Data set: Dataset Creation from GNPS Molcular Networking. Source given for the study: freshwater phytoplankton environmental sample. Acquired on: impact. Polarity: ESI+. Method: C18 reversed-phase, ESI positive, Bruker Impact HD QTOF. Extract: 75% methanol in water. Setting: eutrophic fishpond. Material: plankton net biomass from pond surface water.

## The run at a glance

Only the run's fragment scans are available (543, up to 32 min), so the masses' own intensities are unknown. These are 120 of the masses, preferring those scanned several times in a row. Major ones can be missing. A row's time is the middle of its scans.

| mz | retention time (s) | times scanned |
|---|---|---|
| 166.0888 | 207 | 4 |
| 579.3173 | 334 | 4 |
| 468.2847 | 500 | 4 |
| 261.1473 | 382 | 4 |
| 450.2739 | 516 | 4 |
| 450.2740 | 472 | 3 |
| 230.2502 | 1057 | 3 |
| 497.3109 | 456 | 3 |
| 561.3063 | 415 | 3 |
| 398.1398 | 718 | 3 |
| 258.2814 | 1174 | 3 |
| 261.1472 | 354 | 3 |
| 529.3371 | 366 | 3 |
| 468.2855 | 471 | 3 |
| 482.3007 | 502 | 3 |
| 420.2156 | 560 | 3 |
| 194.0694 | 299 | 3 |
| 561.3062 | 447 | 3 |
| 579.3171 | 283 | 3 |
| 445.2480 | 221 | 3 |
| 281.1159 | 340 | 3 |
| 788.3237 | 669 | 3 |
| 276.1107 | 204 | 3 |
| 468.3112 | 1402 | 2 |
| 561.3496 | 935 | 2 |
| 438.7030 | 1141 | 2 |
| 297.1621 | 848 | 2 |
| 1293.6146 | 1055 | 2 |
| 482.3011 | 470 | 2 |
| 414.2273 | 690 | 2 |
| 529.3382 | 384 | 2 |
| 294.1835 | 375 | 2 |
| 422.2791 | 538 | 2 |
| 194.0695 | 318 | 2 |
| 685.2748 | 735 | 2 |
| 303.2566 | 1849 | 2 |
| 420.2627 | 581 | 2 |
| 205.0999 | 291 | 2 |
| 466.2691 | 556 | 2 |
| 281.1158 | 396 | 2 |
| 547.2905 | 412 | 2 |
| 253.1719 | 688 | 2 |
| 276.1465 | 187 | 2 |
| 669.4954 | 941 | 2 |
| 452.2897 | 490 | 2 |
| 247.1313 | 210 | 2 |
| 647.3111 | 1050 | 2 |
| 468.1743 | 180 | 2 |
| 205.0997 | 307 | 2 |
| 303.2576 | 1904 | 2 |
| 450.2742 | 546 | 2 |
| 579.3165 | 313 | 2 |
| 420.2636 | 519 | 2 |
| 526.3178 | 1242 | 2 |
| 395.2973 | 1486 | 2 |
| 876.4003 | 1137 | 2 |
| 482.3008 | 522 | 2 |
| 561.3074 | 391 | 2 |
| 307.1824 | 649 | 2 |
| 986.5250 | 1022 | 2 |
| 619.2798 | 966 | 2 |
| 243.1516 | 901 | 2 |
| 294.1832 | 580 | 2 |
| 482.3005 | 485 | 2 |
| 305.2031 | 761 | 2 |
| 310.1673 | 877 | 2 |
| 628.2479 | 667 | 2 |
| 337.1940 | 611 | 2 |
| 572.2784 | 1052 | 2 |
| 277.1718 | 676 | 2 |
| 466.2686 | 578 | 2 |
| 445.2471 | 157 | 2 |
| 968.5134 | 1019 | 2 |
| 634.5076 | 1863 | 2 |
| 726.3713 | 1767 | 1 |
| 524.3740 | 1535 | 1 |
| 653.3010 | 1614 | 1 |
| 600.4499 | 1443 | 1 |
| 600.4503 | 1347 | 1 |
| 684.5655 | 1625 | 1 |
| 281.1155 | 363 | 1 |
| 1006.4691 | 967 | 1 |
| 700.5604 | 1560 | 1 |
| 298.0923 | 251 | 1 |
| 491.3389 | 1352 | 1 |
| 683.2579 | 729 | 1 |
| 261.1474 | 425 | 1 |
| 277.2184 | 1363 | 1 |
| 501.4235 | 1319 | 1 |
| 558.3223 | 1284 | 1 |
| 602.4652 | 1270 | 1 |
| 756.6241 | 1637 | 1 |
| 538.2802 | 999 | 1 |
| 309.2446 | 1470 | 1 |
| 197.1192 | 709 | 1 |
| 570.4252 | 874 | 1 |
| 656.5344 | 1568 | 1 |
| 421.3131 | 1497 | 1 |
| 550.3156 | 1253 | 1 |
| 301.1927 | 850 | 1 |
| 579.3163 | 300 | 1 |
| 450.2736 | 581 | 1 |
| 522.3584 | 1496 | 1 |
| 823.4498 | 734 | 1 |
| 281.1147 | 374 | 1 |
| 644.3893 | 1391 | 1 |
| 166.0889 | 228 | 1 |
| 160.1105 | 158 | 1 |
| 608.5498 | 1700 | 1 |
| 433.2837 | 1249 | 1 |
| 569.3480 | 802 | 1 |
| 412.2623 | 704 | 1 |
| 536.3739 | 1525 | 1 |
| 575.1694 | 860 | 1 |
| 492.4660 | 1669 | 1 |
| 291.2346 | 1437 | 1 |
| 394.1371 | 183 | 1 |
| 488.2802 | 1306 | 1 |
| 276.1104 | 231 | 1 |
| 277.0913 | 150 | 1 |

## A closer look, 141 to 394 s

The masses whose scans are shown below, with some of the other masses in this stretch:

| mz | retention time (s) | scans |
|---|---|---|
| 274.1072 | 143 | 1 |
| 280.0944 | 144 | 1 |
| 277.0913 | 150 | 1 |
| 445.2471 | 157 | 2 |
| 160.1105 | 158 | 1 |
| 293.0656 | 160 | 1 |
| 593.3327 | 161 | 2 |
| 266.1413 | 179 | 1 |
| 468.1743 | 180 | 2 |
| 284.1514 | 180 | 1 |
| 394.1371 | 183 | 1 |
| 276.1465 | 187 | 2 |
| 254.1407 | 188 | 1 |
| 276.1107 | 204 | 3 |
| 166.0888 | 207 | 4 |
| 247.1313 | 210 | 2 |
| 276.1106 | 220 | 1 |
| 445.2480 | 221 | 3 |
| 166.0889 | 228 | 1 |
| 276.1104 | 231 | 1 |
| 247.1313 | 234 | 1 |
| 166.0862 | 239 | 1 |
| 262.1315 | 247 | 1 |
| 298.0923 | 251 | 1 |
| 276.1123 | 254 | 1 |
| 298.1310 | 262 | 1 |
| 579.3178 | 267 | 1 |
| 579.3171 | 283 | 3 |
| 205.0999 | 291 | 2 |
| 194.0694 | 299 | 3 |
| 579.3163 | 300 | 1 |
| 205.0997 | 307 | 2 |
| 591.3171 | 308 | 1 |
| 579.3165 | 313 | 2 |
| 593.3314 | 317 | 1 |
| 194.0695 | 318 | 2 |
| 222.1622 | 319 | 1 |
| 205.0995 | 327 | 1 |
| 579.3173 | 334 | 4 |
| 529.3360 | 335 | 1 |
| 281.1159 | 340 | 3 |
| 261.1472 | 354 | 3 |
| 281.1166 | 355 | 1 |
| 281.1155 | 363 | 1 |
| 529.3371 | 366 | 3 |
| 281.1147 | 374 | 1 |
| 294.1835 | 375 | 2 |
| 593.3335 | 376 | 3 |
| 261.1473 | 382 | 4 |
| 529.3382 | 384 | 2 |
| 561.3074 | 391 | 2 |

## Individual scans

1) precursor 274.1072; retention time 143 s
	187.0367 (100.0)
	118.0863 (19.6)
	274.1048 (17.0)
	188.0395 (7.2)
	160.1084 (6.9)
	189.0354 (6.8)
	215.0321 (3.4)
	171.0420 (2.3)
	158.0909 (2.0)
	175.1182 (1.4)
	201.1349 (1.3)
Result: Best ion formula, uncertain: C13H17NNaO4+. Confidence 0.52.
Fragment ions: 274.1048 = C13H17NNaO4+ (precursor); 187.0367 = C9H8NaO3+ (C4H9NO lost); 118.0863 = C5H12NO2+

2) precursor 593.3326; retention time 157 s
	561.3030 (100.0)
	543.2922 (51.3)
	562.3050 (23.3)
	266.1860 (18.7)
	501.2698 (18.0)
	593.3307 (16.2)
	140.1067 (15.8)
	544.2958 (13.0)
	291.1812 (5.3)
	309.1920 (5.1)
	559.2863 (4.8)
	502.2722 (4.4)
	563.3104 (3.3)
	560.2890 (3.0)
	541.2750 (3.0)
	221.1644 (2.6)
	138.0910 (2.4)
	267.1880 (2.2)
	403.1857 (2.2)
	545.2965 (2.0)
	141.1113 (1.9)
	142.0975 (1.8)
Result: Best ion formula, uncertain: C28H45N6O8+. Confidence 0.72. Likely class: Carboxylic acids and derivatives.
Fragment ions: 593.3307 = C28H45N6O8+ (precursor); 561.3030 = C27H41N6O7+ (CH4O lost); 559.2863 = C27H39N6O7+; 543.2922 = C27H39N6O6+; 501.2698 = C26H37N4O6+ (C2H8N2O2 lost); 266.1860 = C14H24N3O2+; 140.1067 = C8H14NO+

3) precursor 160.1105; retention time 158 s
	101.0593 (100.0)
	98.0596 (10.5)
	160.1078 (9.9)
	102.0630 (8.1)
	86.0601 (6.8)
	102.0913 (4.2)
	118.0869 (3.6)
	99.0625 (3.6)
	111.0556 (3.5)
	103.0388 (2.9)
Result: C6H14N3O2+; most likely C6H13N3O2 as [M+H]+. No structure assigned. Confidence 0.87.
Fragment ions: 160.1078 = C6H14N3O2+ (precursor); 102.0913 = C5H12NO+ (CH2N2O lost); 101.0593 = C5H9O2+ (CH5N3 lost); 98.0596 = C5H8NO+ (CH6N2O lost); 86.0601 = C4H8NO+ (C2H6N2O lost)

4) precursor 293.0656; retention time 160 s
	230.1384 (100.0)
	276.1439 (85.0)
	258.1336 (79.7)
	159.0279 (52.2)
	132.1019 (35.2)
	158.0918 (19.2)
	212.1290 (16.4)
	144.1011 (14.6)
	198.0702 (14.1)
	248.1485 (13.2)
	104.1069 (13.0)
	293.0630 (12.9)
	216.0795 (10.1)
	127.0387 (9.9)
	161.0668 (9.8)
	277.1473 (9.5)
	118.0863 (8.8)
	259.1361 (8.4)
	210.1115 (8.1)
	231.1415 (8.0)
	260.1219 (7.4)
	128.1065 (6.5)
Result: Low-mass fragments fit 158.0918 C6H12N3O2+, 118.0863 C5H12NO2+.

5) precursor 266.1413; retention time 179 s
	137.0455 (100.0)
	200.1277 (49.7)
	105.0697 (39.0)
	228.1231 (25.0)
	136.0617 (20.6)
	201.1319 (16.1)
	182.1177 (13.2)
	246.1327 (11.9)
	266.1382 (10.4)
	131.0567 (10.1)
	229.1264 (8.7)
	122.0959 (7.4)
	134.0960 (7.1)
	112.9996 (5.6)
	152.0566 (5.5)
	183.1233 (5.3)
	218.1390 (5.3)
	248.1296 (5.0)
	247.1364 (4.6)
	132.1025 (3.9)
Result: Best ion formula, uncertain: C14H20NO4+. Another ion of the same compound would help confirm this.

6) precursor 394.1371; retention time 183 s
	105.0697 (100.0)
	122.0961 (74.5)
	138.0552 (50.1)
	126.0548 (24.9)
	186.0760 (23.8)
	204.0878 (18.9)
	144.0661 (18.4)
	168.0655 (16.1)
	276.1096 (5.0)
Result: Ranked ion formulas (unconfirmed): C15H24NO11+, score 0.88. Under C15H24NO11+: assigned product ions: 204.0878 C8H14NO5+, 186.0760 C8H12NO4+, 168.0655 C8H10NO3+, 105.0697 C8H9+.

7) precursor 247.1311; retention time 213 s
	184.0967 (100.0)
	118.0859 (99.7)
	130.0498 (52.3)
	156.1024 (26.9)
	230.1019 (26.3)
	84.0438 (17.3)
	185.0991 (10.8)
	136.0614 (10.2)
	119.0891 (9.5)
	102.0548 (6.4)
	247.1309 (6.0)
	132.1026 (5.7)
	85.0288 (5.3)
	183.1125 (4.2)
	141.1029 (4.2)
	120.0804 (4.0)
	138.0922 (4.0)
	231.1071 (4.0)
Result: [M+H]+ of C10H18N2O5, probably gamma-glutamylvaline, CC(C)C(NC(=O)CCC(N)C(=O)O)C(=O)O. Confidence 0.70. Likely class: Carboxylic acids and derivatives.
Chance of each structure for C10H18N2O5 [M+H]+: gamma-glutamylvaline, CC(C)C(NC(=O)CCC(N)C(=O)O)C(=O)O: 70%; 2-amino-5-[[(1S)-1-carboxybutyl]amino]-5-oxopentanoic acid, CCCC(NC(=O)CCC(N)C(=O)O)C(=O)O: 8%; something else: 22%
Fragment ions: 247.1309 = C10H19N2O5+ (precursor); 230.1019 = C10H16NO5+ (NH3 lost); 184.0967 = C9H14NO3+ (CH5NO2 lost); 183.1125 = C9H15N2O2+ (CH2O2 + H2O lost); 156.1024 = C8H14NO2+ (C2H5NO3 lost); 141.1029 = C7H13N2O+; 138.0922 = C8H12NO+; 136.0614 = C4H10NO4+; 132.1026 = C6H14NO2+; 130.0498 = C5H8NO3+; 120.0804 = C8H10N+; 118.0859 = C5H12NO2+; 102.0548 = C4H8NO2+; 85.0288 = C4H5O2+; 84.0438 = C4H6NO+

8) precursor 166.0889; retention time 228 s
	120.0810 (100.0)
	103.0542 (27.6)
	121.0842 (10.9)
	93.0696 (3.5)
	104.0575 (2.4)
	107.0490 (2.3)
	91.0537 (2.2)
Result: Unknown.

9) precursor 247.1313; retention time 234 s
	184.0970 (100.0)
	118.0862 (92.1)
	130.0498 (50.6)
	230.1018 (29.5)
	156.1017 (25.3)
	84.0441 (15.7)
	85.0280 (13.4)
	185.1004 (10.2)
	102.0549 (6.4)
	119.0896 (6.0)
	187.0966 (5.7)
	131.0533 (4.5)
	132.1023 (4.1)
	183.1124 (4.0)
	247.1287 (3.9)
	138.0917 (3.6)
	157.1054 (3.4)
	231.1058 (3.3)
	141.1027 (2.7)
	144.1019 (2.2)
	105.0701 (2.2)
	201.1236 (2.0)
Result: [M+H]+ of C10H18N2O5, probably gamma-glutamylvaline, CC(C)C(NC(=O)CCC(N)C(=O)O)C(=O)O. Confidence 0.70. Likely class: Carboxylic acids and derivatives.
Chance of each structure for C10H18N2O5 [M+H]+: gamma-glutamylvaline, CC(C)C(NC(=O)CCC(N)C(=O)O)C(=O)O: 70%; 2-amino-5-[[(1S)-1-carboxybutyl]amino]-5-oxopentanoic acid, CCCC(NC(=O)CCC(N)C(=O)O)C(=O)O: 8%; something else: 22%
Fragment ions: 247.1287 = C10H19N2O5+ (precursor); 230.1018 = C10H16NO5+ (NH3 lost); 187.0966 = C9H15O4+ (CH4N2O lost); 184.0970 = C9H14NO3+ (CH5NO2 lost); 183.1124 = C9H15N2O2+ (CH2O2 + H2O lost); 156.1017 = C8H14NO2+ (C2H5NO3 lost); 132.1023 = C6H14NO2+; 130.0498 = C5H8NO3+; 118.0862 = C5H12NO2+; 102.0549 = C4H8NO2+; 85.0280 = C4H5O2+; 84.0441 = C4H6NO+

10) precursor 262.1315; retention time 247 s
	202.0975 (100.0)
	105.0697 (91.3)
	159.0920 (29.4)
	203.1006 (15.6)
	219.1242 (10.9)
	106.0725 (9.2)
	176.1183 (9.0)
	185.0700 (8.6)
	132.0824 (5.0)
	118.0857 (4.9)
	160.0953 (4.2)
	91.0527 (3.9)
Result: Neutral losses: HNCO to 219.1242. Low-mass fragments fit 105.0697 C8H9+.

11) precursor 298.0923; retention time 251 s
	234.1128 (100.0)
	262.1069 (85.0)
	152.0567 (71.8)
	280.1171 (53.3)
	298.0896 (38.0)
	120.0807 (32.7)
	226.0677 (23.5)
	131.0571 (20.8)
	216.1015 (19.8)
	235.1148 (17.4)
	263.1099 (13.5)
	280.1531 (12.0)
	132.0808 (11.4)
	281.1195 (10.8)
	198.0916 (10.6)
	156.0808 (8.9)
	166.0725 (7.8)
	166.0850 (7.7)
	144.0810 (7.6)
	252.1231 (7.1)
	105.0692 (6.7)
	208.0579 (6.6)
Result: Low-mass fragments fit 132.0808 C9H10N+, 120.0807 C8H10N+, 105.0692 C8H9+. Commonly read as 120.0807 (phenylalanine immonium), though other structures fit.

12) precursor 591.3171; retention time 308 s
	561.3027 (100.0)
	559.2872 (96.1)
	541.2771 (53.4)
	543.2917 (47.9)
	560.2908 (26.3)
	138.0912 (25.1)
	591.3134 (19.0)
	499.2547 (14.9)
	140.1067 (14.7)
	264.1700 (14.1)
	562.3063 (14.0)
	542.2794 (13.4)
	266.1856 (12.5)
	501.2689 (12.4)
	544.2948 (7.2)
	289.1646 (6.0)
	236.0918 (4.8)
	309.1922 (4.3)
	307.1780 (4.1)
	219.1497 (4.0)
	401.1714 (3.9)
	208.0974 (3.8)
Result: Neutral losses: CH2O to 561.3027, CH4O to 559.2872.

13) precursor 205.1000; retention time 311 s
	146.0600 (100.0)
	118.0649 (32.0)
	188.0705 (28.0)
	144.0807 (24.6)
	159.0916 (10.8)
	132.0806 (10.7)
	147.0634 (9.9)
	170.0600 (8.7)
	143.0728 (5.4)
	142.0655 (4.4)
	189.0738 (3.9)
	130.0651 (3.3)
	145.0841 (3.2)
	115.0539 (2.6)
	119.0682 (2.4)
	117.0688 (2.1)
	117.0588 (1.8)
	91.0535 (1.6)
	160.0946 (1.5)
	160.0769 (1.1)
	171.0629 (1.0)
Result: [M+H]+ of C11H12N2O2, probably Tryptophan, NC(Cc1c[nH]c2ccccc12)C(=O)O. Confidence 0.71. Likely class: Indoles and derivatives.
Chance of each structure for C11H12N2O2 [M+H]+: Tryptophan, NC(Cc1c[nH]c2ccccc12)C(=O)O: 71%; something else: 29%
Fragment ions: 188.0705 = C11H10NO2+ (NH3 lost); 170.0600 = C11H8NO+ (H2O + NH3 lost); 159.0916 = C10H11N2+ tryptophan immonium; 146.0600 = C9H8NO+ (C2H5NO lost); 144.0807 = C10H10N+ (CH3NO2 lost); 142.0655 = C10H8N+ (CH5NO2 lost); 132.0806 = C9H10N+ (C2H3NO2 lost); 118.0649 = C8H8N+ (C3H5NO2 lost)

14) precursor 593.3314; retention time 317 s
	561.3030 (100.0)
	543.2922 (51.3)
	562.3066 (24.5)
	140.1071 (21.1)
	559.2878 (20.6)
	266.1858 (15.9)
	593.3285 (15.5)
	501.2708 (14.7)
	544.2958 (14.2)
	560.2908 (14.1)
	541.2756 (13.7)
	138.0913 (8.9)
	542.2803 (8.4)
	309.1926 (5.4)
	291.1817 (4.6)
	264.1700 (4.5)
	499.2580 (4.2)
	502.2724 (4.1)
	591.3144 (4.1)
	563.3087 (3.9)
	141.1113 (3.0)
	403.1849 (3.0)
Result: Best ion formula, uncertain: C28H45N6O8+. Confidence 0.72. Likely class: Carboxylic acids and derivatives.
Fragment ions: 593.3285 = C28H45N6O8+ (precursor); 561.3030 = C27H41N6O7+ (CH4O lost); 559.2878 = C27H39N6O7+; 543.2922 = C27H39N6O6+; 541.2756 = C27H37N6O6+; 501.2708 = C26H37N4O6+ (C2H8N2O2 lost); 499.2580 = C26H35N4O6+; 266.1858 = C14H24N3O2+; 264.1700 = C14H22N3O2+; 140.1071 = C8H14NO+; 138.0913 = C8H12NO+

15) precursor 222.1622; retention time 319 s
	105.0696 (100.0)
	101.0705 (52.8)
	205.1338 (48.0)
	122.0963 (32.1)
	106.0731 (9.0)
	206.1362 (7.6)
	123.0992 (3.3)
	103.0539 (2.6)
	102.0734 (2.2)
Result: C12H20N3O+; most likely C12H19N3O as [M+H]+. No structure assigned. Confidence 0.81.
Fragment ions: 205.1338 = C12H17N2O+ (NH3 lost); 122.0963 = C8H12N+; 105.0696 = C8H9+; 101.0705 = C4H9N2O+

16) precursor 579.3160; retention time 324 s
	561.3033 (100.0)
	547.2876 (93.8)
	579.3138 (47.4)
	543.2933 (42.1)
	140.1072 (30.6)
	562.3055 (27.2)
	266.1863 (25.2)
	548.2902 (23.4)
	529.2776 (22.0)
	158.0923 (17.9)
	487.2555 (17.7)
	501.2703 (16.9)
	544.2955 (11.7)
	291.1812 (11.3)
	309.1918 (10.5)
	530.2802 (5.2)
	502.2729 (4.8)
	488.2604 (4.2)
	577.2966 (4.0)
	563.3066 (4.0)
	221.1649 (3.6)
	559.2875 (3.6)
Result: C27H43N6O8+; most likely C27H42N6O8 as [M+H]+. No structure assigned. Confidence 0.81.
Fragment ions: 579.3138 = C27H43N6O8+ (precursor); 561.3033 = C27H41N6O7+ (H2O lost); 547.2876 = C26H39N6O7+ (CH4O lost); 543.2933 = C27H39N6O6+ (2 H2O lost); 529.2776 = C26H37N6O6+; 501.2703 = C26H37N4O6+ (CH6N2O2 lost); 487.2555 = C25H35N4O6+ (C2H8N2O2 lost); 266.1863 = C14H24N3O2+; 158.0923 = C6H12N3O2+; 140.1072 = C8H14NO+

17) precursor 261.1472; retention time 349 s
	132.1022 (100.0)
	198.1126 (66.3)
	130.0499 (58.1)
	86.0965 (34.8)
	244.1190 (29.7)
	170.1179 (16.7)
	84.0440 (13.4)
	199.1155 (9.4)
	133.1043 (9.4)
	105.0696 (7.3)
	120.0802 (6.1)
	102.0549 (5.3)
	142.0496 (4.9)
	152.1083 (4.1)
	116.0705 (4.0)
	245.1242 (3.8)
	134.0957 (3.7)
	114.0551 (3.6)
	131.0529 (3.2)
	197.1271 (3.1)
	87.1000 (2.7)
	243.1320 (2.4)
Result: C11H21N2O5+; most likely C11H20N2O5 as [M+H]+. No structure assigned. Confidence 0.97. Likely class: Carboxylic acids and derivatives.
Fragment ions: 244.1190 = C11H18NO5+ (NH3 lost); 198.1126 = C10H16NO3+ (CH5NO2 lost); 170.1179 = C9H16NO2+ (C2H5NO3 lost); 142.0496 = C6H8NO3+; 132.1022 = C6H14NO2+; 130.0499 = C5H8NO3+; 120.0802 = C8H10N+; 116.0705 = C5H10NO2+; 105.0696 = C8H9+; 102.0549 = C4H8NO2+; 86.0965 = C5H12N+; 84.0440 = C4H6NO+

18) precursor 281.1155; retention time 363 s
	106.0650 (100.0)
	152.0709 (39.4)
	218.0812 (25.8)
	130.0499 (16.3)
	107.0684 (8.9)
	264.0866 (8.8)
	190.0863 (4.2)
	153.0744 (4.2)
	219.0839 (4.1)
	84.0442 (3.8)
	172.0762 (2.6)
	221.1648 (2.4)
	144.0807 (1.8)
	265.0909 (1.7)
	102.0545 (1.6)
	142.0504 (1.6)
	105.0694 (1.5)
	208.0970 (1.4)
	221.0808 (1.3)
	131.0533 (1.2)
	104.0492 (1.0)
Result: C13H17N2O5+; most likely C13H16N2O5 as [M+H]+. No structure assigned. Confidence 1.00. Likely class: Carboxylic acids and derivatives.
Chance of each structure for C13H16N2O5 [M+H]+: 2-amino-5-[4-(carboxymethyl)anilino]-5-oxopentanoic acid, NC(CCC(=O)Nc1ccc(CC(=O)O)cc1)C(=O)O: 20%; NC(CCC(=O)NC(C(=O)O)c1ccccc1)C(=O)O (in silico): 12%; something else: 68%
Fragment ions: 264.0866 = C13H14NO5+ (NH3 lost); 218.0812 = C12H12NO3+ (CH5NO2 lost); 190.0863 = C11H12NO2+ (C2H5NO3 lost); 152.0709 = C8H10NO2+; 130.0499 = C5H8NO3+; 106.0650 = C7H8N+

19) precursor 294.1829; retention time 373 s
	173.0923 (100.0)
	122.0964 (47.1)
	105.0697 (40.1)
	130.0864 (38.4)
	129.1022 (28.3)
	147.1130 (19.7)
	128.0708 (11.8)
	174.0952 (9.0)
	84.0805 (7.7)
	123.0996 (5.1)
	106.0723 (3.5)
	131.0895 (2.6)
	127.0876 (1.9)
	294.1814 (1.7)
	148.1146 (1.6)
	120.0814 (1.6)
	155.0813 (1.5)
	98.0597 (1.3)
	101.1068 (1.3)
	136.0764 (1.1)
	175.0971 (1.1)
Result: Ranked ion formulas (unconfirmed): C15H24N3O3+, score 0.54. Under C15H24N3O3+: assigned ions: 173.0923 C7H13N2O3+, 147.1130 C6H15N2O2+, 130.0864 C6H12NO2+, 129.1022 C6H13N2O+, 128.0708 C6H10NO2+, 122.0964 C8H12N+, 105.0697 C8H9+, 84.0805 C5H10N+.

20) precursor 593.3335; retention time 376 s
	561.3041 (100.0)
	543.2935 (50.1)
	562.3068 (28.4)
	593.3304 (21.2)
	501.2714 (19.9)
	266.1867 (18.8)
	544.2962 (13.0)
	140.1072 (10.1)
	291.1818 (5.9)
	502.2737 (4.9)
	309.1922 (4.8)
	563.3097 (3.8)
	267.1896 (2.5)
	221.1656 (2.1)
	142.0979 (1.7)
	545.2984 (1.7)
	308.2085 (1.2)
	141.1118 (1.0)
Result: Best ion formula, uncertain: C28H45N6O8+. Confidence 0.72. Likely class: Carboxylic acids and derivatives.
Fragment ions: 593.3304 = C28H45N6O8+ (precursor); 561.3041 = C27H41N6O7+ (CH4O lost); 543.2935 = C27H39N6O6+; 501.2714 = C26H37N4O6+ (C2H8N2O2 lost); 266.1867 = C14H24N3O2+; 140.1072 = C8H14NO+

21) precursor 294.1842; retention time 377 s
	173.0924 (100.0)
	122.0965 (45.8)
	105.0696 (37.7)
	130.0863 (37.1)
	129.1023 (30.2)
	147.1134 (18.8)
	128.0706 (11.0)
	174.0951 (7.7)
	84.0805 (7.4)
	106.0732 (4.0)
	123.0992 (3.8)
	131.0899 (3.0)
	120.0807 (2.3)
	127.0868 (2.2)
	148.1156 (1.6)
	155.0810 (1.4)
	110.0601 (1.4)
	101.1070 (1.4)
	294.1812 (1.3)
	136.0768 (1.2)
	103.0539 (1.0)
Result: Ranked ion formulas (unconfirmed): C15H24N3O3+, score 0.11. Low-mass fragments fit 122.0965 C8H12N+, 105.0696 C8H9+, 84.0805 C5H10N+.

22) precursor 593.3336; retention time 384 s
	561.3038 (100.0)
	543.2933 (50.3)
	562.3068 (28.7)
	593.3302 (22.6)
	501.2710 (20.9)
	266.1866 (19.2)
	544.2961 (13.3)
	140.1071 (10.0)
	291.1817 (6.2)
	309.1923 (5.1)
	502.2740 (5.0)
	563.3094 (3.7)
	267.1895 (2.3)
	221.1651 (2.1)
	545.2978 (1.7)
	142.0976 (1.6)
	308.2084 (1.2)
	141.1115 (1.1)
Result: Best ion formula, uncertain: C28H45N6O8+. Confidence 0.72. Likely class: Carboxylic acids and derivatives.
Fragment ions: 593.3302 = C28H45N6O8+ (precursor); 561.3038 = C27H41N6O7+ (CH4O lost); 543.2933 = C27H39N6O6+; 501.2710 = C26H37N4O6+ (C2H8N2O2 lost); 266.1866 = C14H24N3O2+; 140.1071 = C8H14NO+

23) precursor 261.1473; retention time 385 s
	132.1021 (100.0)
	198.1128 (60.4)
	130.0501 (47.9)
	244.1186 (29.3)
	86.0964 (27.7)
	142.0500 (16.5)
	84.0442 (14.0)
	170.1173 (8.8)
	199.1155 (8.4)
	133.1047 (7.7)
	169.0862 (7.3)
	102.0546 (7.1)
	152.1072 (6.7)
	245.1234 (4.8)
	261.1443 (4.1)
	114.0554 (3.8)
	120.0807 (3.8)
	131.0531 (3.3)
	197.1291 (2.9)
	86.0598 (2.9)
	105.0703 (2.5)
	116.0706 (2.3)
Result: [M+H]+ of C11H20N2O5; a weak lead is gamma-Glutamylleucine, CC(C)CC(NC(=O)CCC(N)C(=O)O)C(=O)O or something close to it. Confidence 0.53. Likely class: Carboxylic acids and derivatives.
Fragment ions: 261.1443 = C11H21N2O5+ (precursor); 244.1186 = C11H18NO5+ (NH3 lost); 198.1128 = C10H16NO3+ (CH5NO2 lost); 170.1173 = C9H16NO2+ (C2H5NO3 lost); 169.0862 = C9H13O3+ (C2H8N2O2 lost); 152.1072 = C9H14NO+; 142.0500 = C6H8NO3+; 132.1021 = C6H14NO2+; 130.0501 = C5H8NO3+; 102.0546 = C4H8NO2+; 86.0964 = C5H12N+; 84.0442 = C4H6NO+

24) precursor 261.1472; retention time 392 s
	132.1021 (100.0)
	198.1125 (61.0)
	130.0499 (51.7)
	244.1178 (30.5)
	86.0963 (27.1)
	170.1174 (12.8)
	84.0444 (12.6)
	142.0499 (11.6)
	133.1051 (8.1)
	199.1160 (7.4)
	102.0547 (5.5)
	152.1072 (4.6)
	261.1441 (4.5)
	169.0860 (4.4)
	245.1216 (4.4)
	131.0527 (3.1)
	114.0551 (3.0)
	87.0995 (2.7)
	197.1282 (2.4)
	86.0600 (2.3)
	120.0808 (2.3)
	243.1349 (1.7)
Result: C11H21N2O5+; most likely C11H20N2O5 as [M+H]+. No structure assigned. Confidence 0.97. Likely class: Carboxylic acids and derivatives.
Fragment ions: 261.1441 = C11H21N2O5+ (precursor); 244.1178 = C11H18NO5+ (NH3 lost); 198.1125 = C10H16NO3+ (CH5NO2 lost); 170.1174 = C9H16NO2+ (C2H5NO3 lost); 169.0860 = C9H13O3+ (C2H8N2O2 lost); 152.1072 = C9H14NO+; 142.0499 = C6H8NO3+; 132.1021 = C6H14NO2+; 130.0499 = C5H8NO3+; 102.0547 = C4H8NO2+; 86.0963 = C5H12N+; 84.0444 = C4H6NO+

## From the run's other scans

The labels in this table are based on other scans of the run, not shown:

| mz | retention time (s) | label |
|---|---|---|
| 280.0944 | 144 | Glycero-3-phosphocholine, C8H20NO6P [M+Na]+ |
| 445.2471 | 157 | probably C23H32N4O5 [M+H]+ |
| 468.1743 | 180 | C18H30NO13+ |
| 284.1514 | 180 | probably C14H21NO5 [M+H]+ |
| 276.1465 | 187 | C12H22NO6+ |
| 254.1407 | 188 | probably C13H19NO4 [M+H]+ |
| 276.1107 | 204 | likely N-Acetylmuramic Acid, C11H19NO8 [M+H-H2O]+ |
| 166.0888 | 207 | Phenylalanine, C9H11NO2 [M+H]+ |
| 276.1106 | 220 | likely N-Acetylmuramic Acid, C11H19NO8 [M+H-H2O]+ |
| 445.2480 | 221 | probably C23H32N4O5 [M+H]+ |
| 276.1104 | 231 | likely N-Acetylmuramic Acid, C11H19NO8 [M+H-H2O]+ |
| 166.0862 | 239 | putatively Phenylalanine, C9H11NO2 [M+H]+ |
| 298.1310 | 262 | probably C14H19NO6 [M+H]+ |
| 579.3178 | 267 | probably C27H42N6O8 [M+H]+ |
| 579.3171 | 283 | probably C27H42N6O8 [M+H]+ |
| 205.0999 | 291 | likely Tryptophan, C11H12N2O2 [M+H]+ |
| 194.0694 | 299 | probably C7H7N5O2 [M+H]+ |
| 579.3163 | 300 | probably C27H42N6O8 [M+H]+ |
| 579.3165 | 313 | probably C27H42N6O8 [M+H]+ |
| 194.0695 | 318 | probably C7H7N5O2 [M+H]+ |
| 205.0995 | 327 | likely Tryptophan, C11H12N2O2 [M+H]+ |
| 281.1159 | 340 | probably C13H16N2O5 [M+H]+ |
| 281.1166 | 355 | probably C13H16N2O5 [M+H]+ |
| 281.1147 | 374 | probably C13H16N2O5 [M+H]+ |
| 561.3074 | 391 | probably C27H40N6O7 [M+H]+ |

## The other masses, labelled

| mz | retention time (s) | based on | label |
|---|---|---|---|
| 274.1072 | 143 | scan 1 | tentatively C13H17NNaO4+ |
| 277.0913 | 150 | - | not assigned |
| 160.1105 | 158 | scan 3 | probably C6H13N3O2 [M+H]+ |
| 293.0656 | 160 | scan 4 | not assigned |
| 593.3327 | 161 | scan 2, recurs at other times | tentatively C28H45N6O8+ (perhaps background, or a peak's tail) |
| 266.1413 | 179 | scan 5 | tentatively C14H20NO4+ |
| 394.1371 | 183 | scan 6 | not assigned |
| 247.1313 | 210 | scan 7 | likely gamma-glutamylvaline, C10H18N2O5 [M+H]+ |
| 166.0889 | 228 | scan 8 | not assigned |
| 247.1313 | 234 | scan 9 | likely gamma-glutamylvaline, C10H18N2O5 [M+H]+ |
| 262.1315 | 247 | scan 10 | not assigned |
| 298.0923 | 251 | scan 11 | not assigned |
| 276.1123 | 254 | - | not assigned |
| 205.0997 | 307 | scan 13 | likely Tryptophan, C11H12N2O2 [M+H]+ |
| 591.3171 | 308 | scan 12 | not assigned |
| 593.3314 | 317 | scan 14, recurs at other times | tentatively C28H45N6O8+ (perhaps background, or a peak's tail) |
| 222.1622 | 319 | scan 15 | probably C12H19N3O [M+H]+ |
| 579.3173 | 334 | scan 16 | probably C27H42N6O8 [M+H]+ |
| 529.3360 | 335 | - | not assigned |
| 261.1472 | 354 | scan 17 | probably C11H20N2O5 [M+H]+ |
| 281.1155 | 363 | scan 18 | probably C13H16N2O5 [M+H]+ |
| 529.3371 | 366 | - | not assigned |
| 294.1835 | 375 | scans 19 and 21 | not assigned |
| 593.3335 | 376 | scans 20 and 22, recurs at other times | tentatively C28H45N6O8+ (perhaps background, or a peak's tail) |
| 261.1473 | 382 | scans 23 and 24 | tentatively gamma-Glutamylleucine or an isomer, C11H20N2O5 [M+H]+ |
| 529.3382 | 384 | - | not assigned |